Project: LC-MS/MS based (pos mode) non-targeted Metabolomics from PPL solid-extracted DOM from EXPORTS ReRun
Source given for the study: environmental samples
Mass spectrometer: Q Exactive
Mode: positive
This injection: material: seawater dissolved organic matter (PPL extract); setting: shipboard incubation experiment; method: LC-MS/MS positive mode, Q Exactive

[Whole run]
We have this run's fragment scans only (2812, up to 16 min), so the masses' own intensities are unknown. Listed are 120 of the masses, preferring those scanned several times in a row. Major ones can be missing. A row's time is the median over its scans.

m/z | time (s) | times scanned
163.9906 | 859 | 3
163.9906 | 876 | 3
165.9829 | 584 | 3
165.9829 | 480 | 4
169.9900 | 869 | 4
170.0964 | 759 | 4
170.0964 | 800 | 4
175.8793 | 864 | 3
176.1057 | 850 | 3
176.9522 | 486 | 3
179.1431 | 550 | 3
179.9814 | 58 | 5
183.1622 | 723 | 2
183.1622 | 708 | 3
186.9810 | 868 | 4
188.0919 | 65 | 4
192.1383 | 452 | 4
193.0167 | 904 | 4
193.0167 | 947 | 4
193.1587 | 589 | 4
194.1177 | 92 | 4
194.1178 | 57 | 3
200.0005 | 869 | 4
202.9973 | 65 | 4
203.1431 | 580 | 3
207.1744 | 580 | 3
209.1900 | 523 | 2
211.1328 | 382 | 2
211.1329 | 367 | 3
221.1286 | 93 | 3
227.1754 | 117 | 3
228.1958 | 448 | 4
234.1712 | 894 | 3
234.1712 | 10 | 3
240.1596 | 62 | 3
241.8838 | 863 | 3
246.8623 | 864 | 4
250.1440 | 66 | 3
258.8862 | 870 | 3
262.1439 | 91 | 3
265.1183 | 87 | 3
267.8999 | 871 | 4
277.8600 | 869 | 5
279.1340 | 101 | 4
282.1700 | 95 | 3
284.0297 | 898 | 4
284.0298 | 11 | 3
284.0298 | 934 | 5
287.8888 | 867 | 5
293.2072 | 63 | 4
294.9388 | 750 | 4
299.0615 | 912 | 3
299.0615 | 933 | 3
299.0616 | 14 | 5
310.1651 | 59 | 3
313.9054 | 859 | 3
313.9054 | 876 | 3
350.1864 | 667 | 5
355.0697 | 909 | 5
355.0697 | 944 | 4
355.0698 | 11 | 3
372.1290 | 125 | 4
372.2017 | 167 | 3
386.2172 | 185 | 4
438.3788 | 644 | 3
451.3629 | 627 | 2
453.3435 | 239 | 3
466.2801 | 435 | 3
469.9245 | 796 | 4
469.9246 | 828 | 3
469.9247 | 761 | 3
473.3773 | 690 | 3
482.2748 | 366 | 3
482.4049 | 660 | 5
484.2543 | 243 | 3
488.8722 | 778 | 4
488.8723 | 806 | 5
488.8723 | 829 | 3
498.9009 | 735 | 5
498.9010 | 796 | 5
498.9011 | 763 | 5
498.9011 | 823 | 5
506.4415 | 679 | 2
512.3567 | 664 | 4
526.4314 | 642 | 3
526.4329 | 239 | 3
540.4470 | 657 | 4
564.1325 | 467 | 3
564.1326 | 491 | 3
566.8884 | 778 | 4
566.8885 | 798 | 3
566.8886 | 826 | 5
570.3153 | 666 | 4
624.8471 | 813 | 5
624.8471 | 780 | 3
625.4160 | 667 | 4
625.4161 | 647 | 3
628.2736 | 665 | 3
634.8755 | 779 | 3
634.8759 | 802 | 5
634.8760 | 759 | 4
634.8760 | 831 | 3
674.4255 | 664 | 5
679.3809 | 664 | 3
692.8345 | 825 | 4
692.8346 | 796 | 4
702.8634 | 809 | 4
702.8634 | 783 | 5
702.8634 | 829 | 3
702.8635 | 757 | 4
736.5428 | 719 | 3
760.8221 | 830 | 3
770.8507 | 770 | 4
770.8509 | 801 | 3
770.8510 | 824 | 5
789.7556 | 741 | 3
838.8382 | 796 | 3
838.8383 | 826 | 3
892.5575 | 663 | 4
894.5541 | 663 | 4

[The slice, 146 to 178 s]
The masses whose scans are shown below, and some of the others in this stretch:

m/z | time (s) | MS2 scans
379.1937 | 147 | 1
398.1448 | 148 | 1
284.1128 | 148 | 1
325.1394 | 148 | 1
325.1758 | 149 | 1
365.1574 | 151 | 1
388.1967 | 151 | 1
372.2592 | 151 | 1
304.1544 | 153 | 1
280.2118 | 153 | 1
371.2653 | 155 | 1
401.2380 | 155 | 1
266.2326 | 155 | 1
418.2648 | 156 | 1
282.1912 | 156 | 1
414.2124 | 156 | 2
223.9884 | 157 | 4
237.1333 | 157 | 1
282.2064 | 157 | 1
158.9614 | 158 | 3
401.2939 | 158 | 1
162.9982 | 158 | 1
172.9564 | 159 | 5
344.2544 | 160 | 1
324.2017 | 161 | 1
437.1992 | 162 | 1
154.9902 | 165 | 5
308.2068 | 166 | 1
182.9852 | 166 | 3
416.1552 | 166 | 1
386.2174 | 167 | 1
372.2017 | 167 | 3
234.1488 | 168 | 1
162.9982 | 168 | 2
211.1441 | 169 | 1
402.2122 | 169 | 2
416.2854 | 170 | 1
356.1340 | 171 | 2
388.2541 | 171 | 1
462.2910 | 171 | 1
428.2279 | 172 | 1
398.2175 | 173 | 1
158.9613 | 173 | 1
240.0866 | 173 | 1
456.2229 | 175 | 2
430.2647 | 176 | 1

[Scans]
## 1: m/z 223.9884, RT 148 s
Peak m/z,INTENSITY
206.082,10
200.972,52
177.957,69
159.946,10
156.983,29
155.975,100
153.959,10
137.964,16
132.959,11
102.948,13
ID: Reads as inorganic or metal-containing ion. Estimated probability 0.80.

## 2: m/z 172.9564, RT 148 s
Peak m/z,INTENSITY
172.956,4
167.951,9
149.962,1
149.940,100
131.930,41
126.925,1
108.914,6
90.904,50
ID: Reads as inorganic or metal-containing ion. Estimated probability 0.80.

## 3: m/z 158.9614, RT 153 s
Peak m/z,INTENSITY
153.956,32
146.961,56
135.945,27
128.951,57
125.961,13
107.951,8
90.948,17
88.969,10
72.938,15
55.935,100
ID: Reads as salt cluster ion. Estimated probability 0.80.

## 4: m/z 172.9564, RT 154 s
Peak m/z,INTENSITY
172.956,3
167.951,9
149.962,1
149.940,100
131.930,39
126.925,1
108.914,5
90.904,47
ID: Reads as inorganic or metal-containing ion. Estimated probability 0.80.

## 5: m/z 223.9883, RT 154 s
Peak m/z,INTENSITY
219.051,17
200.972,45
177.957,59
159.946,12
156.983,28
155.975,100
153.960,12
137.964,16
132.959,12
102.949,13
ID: Reads as inorganic or metal-containing ion. Estimated probability 0.80.

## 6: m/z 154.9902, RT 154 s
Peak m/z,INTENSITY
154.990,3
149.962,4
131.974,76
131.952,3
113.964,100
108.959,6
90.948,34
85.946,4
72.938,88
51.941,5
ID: Reads as inorganic or metal-containing ion. Estimated probability 0.80.

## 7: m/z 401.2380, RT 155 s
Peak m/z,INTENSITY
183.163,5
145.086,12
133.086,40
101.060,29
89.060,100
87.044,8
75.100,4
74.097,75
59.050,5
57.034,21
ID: C17H37O10+; most likely C17H36O10 as [M+H]+. No structure assigned. Estimated probability 0.95.
Ranked candidates for C17H36O10 [M+H]+:
  OCCOCCOCCOCCOCC(O)COCCOCCOCCO (in silico) (0.08)
  OCCOCCOCCOCCOCC(CO)OCCOCCOCCO (in silico) (0.03)
  none of these (0.89)
Fragment ions:
  145.086 C7H13O3+
  133.086 C6H13O3+
  101.060 C5H9O2+
  89.060 C4H9O2+
  87.044 C4H7O2+
  59.050 C3H7O+
  57.034 C3H5O+

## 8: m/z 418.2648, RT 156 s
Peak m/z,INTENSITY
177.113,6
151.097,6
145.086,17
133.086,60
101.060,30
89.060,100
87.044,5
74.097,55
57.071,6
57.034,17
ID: Comes out with scan 7, and together they fit one molecule, C17H36O10, as [M+H]+ there and [M+NH4]+ here. So this ion is probably C17H40NO10+.
Fragment ions:
  177.113 C8H17O4+
  151.097 C6H15O4+
  145.086 C7H13O3+
  133.086 C6H13O3+
  101.060 C5H9O2+
  89.060 C4H9O2+
  87.044 C4H7O2+
  57.071 C4H9+
  57.034 C3H5O+

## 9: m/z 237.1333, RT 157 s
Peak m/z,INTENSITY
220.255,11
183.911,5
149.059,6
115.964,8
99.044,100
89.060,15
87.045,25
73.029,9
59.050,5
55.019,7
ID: C10H21O6+; most likely C10H20O6 as [M+H]+. No structure assigned. Estimated probability 0.78.
Fragment ions:
  149.059 C9H9O2+
  99.044 C5H7O2+
  89.060 C4H9O2+
  87.045 C4H7O2+
  73.029 C3H5O2+
  59.050 C3H7O+
  55.019 C3H3O+

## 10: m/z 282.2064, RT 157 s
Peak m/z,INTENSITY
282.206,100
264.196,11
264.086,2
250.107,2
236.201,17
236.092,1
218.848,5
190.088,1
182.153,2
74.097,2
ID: Composition C16H28NO3+; not identified further. Estimated probability 0.99.
Fragment ions:
  282.206 C16H28NO3+ (precursor)
  264.196 C16H26NO2+ (H2O lost)
  236.201 C15H26NO+ (CH2O2 lost)
  74.097 C4H12N+

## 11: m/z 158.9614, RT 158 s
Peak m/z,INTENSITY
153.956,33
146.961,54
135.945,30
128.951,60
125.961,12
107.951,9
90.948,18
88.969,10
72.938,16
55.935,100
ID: Reads as salt cluster ion. Estimated probability 0.80.

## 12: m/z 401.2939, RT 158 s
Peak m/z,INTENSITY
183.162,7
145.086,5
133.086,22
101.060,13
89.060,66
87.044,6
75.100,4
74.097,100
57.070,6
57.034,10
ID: Fragments with one fitting formula: 145.086 C7H13O3+, 133.086 C6H13O3+, 101.060 C5H9O2+, 89.060 C4H9O2+, 87.044 C4H7O2+, 74.097 C4H12N+. No confident formula. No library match.

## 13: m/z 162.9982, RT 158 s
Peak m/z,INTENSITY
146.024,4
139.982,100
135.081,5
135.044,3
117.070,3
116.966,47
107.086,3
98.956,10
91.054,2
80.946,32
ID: Reads as inorganic or metal-containing ion. Estimated probability 0.80.

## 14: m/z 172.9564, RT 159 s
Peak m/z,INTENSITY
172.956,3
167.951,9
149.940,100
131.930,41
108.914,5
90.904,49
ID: Reads as inorganic or metal-containing ion. Estimated probability 0.80.

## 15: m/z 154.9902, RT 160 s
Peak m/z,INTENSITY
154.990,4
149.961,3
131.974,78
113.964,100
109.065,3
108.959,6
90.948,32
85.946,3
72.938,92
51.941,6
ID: Reads as inorganic or metal-containing ion. Estimated probability 0.80.

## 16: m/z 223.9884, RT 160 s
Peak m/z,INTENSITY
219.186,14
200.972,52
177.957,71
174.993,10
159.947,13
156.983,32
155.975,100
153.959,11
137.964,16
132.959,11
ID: Reads as inorganic or metal-containing ion. Estimated probability 0.80.

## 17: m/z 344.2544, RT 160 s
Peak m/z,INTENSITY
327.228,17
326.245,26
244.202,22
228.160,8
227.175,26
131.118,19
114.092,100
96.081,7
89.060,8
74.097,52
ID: C17H34N3O4+; most likely C17H33N3O4 as [M+H]+. No structure assigned. Estimated probability 0.87.
Fragment ions:
  327.228 C17H31N2O4+ (NH3 lost)
  326.245 C17H32N3O3+ (H2O lost)
  244.202 C12H26N3O2+
  228.160 C12H22NO3+
  227.175 C12H23N2O2+
  131.118 C6H15N2O+
  114.092 C6H12NO+
  96.081 C6H10N+
  74.097 C4H12N+

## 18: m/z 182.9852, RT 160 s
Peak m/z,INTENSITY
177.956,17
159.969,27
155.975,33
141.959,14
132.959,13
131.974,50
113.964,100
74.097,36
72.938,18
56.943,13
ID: Reads as inorganic or metal-containing ion. Estimated probability 0.80.

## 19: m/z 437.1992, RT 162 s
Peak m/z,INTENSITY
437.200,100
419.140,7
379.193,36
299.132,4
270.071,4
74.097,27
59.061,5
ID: Fragments with one fitting formula: 74.097 C4H12N+, 59.061 C2H7N2+. No confident formula. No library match.

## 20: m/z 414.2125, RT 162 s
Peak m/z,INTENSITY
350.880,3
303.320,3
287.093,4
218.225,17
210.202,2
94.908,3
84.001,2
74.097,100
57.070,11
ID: Fragments with one fitting formula: 74.097 C4H12N+. Ranked ion formulas (unconfirmed): C20H32NO8+ 0.13. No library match.

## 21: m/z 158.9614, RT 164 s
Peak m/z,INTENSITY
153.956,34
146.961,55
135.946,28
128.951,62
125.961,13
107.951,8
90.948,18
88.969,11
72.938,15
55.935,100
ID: Reads as salt cluster ion. Estimated probability 0.80.

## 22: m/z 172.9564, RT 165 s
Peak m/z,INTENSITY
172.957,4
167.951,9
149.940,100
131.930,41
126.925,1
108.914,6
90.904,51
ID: Reads as inorganic or metal-containing ion. Estimated probability 0.80.

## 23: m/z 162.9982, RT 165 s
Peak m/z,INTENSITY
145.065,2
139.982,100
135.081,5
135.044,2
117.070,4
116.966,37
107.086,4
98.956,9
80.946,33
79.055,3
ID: Reads as inorganic or metal-containing ion. This scan alone may not settle the call. Estimated probability 0.78.

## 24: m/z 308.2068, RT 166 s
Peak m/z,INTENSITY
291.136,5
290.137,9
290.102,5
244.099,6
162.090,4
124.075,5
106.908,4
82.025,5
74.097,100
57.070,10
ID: Best ion formula, uncertain: C14H30NO6+. This ion alone may not settle the call. Estimated probability 0.81.
Fragment ions:
  124.075 C7H10NO+
  74.097 C4H12N+
  57.070 C4H9+

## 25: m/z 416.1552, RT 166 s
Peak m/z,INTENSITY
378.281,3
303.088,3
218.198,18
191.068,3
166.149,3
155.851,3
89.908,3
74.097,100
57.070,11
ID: Best ion formula, uncertain: C18H26NO10+. This scan alone may not settle the call. Estimated probability 0.87.
Fragment ions:
  57.070 C4H9+

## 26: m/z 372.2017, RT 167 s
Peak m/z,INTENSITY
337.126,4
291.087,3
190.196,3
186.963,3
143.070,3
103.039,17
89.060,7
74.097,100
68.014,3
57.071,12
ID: Best ion formula, uncertain: C18H30NO7+. This scan alone may not settle the call. Estimated probability 0.82.
Fragment ions:
  103.039 C4H7O3+
  89.060 C4H9O2+
  74.097 C4H12N+
  57.071 C4H9+

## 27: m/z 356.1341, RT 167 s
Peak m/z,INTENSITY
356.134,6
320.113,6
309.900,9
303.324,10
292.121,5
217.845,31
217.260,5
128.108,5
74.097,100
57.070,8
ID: C16H22NO8+; most likely C16H21NO8 as [M+H]+. No structure assigned. This scan alone may not settle the call. Estimated probability 0.78.
Fragment ions:
  356.134 C16H22NO8+ (precursor)
  320.113 C16H18NO6+ (2 H2O lost)
  128.108 C7H14NO+
  74.097 C4H12N+
  57.070 C4H9+

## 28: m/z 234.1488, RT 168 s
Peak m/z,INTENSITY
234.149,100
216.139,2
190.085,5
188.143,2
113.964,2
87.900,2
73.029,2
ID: Composition C14H20NO2+; not identified further.

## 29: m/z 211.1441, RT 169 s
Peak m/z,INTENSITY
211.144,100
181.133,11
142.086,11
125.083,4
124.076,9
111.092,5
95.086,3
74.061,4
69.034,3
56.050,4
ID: Best ion formula, uncertain: C11H19N2O2+. Estimated probability 0.82.
Fragment ions:
  211.144 C11H19N2O2+ (precursor)
  181.133 C10H17N2O+ (CH2O lost)
  142.086 C7H12NO2+ (C4H7N lost)
  124.076 C7H10NO+ (C4H9NO lost)
  111.092 C6H11N2+
  95.086 C7H11+
  74.061 C3H8NO+
  69.034 C4H5O+
  56.050 C3H6N+

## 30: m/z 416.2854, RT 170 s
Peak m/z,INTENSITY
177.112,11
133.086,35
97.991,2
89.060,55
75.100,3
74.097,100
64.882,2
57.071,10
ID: Best ion formula, uncertain: C18H42NO9+. Estimated probability 0.57.
Fragment ions:
  177.112 C8H17O4+
  133.086 C6H13O3+
  89.060 C4H9O2+
  57.071 C4H9+

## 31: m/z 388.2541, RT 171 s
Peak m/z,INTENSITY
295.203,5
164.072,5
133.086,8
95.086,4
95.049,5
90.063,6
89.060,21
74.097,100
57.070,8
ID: Composition C16H38NO9+; not identified further. Estimated probability 0.91. Class: Organooxygen compounds.
Fragment ions:
  133.086 C6H13O3+
  95.086 C7H11+
  95.049 C6H7O+
  89.060 C4H9O2+
  57.070 C4H9+

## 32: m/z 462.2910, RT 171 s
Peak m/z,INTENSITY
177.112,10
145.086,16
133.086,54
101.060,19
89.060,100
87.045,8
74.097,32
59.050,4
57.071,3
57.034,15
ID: Composition C19H44NO11+; not identified further. Estimated probability 0.99. Class: Glycerolipids.
Fragment ions:
  177.112 C8H17O4+
  145.086 C7H13O3+
  133.086 C6H13O3+
  101.060 C5H9O2+
  89.060 C4H9O2+
  87.045 C4H7O2+
  57.034 C3H5O+

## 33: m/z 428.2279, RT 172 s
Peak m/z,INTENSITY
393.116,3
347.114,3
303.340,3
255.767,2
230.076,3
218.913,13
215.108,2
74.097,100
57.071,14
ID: Fragments with one fitting formula: 74.097 C4H12N+. Ranked ion formulas (unconfirmed): C21H34NO8+ 0.23. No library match.

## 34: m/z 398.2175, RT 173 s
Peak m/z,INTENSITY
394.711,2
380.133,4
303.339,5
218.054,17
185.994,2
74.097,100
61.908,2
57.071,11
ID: Best ion formula, uncertain: C20H32NO7+. Estimated probability 0.57.
Fragment ions:
  74.097 C4H12N+
  57.071 C4H9+

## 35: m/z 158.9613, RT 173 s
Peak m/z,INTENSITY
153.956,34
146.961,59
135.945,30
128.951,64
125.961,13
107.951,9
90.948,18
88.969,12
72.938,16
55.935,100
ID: Reads as salt cluster ion. Estimated probability 0.80.

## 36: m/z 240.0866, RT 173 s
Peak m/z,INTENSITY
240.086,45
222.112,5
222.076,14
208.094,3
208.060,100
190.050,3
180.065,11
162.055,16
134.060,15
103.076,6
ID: C11H14NO5+; most likely C11H13NO5 as [M+H]+. No structure assigned. Estimated probability 0.97.
Fragment ions:
  240.086 C11H14NO5+ (precursor)
  222.076 C11H12NO4+ (H2O lost)
  208.060 C10H10NO4+ (CH4O lost)
  180.065 C9H10NO3+ (C2H4O2 lost)
  162.055 C9H8NO2+ (C2H6O3 lost)
  134.060 C8H8NO+
  103.076 C5H11O2+

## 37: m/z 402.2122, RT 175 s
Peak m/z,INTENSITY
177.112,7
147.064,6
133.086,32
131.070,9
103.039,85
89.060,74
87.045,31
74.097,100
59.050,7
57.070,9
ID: Best ion formula, uncertain: C19H32NO8+. Estimated probability 0.64.
Fragment ions:
  177.112 C8H17O4+
  147.064 C6H11O4+
  133.086 C6H13O3+
  131.070 C6H11O3+
  103.039 C4H7O3+
  89.060 C4H9O2+
  87.045 C4H7O2+
  74.097 C4H12N+
  59.050 C3H7O+
  57.070 C4H9+

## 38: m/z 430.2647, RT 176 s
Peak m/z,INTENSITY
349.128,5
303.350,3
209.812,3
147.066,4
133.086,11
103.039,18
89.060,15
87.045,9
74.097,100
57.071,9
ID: Best ion formula, uncertain: C18H40NO10+. Estimated probability 0.78.
Fragment ions:
  133.086 C6H13O3+
  103.039 C4H7O3+
  89.060 C4H9O2+
  87.045 C4H7O2+
  57.071 C4H9+

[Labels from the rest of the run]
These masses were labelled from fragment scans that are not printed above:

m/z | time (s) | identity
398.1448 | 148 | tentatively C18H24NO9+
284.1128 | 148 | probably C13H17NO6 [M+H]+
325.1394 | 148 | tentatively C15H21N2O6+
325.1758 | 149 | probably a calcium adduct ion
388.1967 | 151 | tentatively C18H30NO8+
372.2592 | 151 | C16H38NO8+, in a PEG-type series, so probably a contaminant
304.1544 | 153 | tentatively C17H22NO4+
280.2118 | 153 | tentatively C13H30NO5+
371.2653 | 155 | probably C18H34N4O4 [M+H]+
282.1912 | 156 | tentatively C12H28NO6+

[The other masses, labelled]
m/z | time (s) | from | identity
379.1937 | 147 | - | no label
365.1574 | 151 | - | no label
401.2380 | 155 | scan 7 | probably C17H36O10 [M+H]+
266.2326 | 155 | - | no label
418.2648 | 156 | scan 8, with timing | probably [M+NH4]+ of the molecule that gives 401.2380 (C17H36O10)
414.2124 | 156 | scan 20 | no label
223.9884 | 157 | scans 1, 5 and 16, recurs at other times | probably an inorganic or metal-containing ion (perhaps background, or a peak's tail)
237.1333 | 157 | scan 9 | probably C10H20O6 [M+H]+
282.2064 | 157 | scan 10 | C16H28NO3+
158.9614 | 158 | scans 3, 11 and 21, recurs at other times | probably a salt cluster ion (perhaps background, or a peak's tail)
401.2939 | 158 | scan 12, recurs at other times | no label (perhaps background, or a peak's tail)
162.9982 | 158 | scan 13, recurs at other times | probably an inorganic or metal-containing ion (perhaps background, or a peak's tail)
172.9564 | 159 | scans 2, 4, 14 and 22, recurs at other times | probably an inorganic or metal-containing ion (perhaps background, or a peak's tail)
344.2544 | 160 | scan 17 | probably C17H33N3O4 [M+H]+
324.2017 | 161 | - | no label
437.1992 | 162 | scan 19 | no label
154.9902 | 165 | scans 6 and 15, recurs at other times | probably an inorganic or metal-containing ion (perhaps background, or a peak's tail)
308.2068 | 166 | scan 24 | tentatively C14H30NO6+
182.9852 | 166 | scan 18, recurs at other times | probably an inorganic or metal-containing ion (perhaps background, or a peak's tail)
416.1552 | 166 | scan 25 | tentatively C18H26NO10+
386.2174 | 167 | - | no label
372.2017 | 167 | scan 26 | tentatively C18H30NO7+
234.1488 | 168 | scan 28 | probably C14H20NO2+
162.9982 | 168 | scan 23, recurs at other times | probably an inorganic or metal-containing ion (perhaps background, or a peak's tail)
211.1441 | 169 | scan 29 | tentatively C11H19N2O2+
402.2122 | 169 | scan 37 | tentatively C19H32NO8+
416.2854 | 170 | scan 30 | tentatively C18H42NO9+, in a PEG-type series, so probably a contaminant
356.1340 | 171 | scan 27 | probably C16H21NO8 [M+H]+
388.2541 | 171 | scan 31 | C16H38NO9+
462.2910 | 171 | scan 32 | C19H44NO11+, in a PEG-type series, so probably a contaminant
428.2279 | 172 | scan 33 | no label
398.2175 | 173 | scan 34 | tentatively C20H32NO7+
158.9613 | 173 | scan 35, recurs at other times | probably a salt cluster ion (perhaps background, or a peak's tail)
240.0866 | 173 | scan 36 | probably C11H13NO5 [M+H]+
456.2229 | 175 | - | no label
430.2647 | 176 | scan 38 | tentatively C18H40NO10+

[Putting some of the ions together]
- At 155 s, 2 masses probably come from one molecule, C17H36O10: 401.2380 [M+H]+ and 418.2648 [M+NH4]+.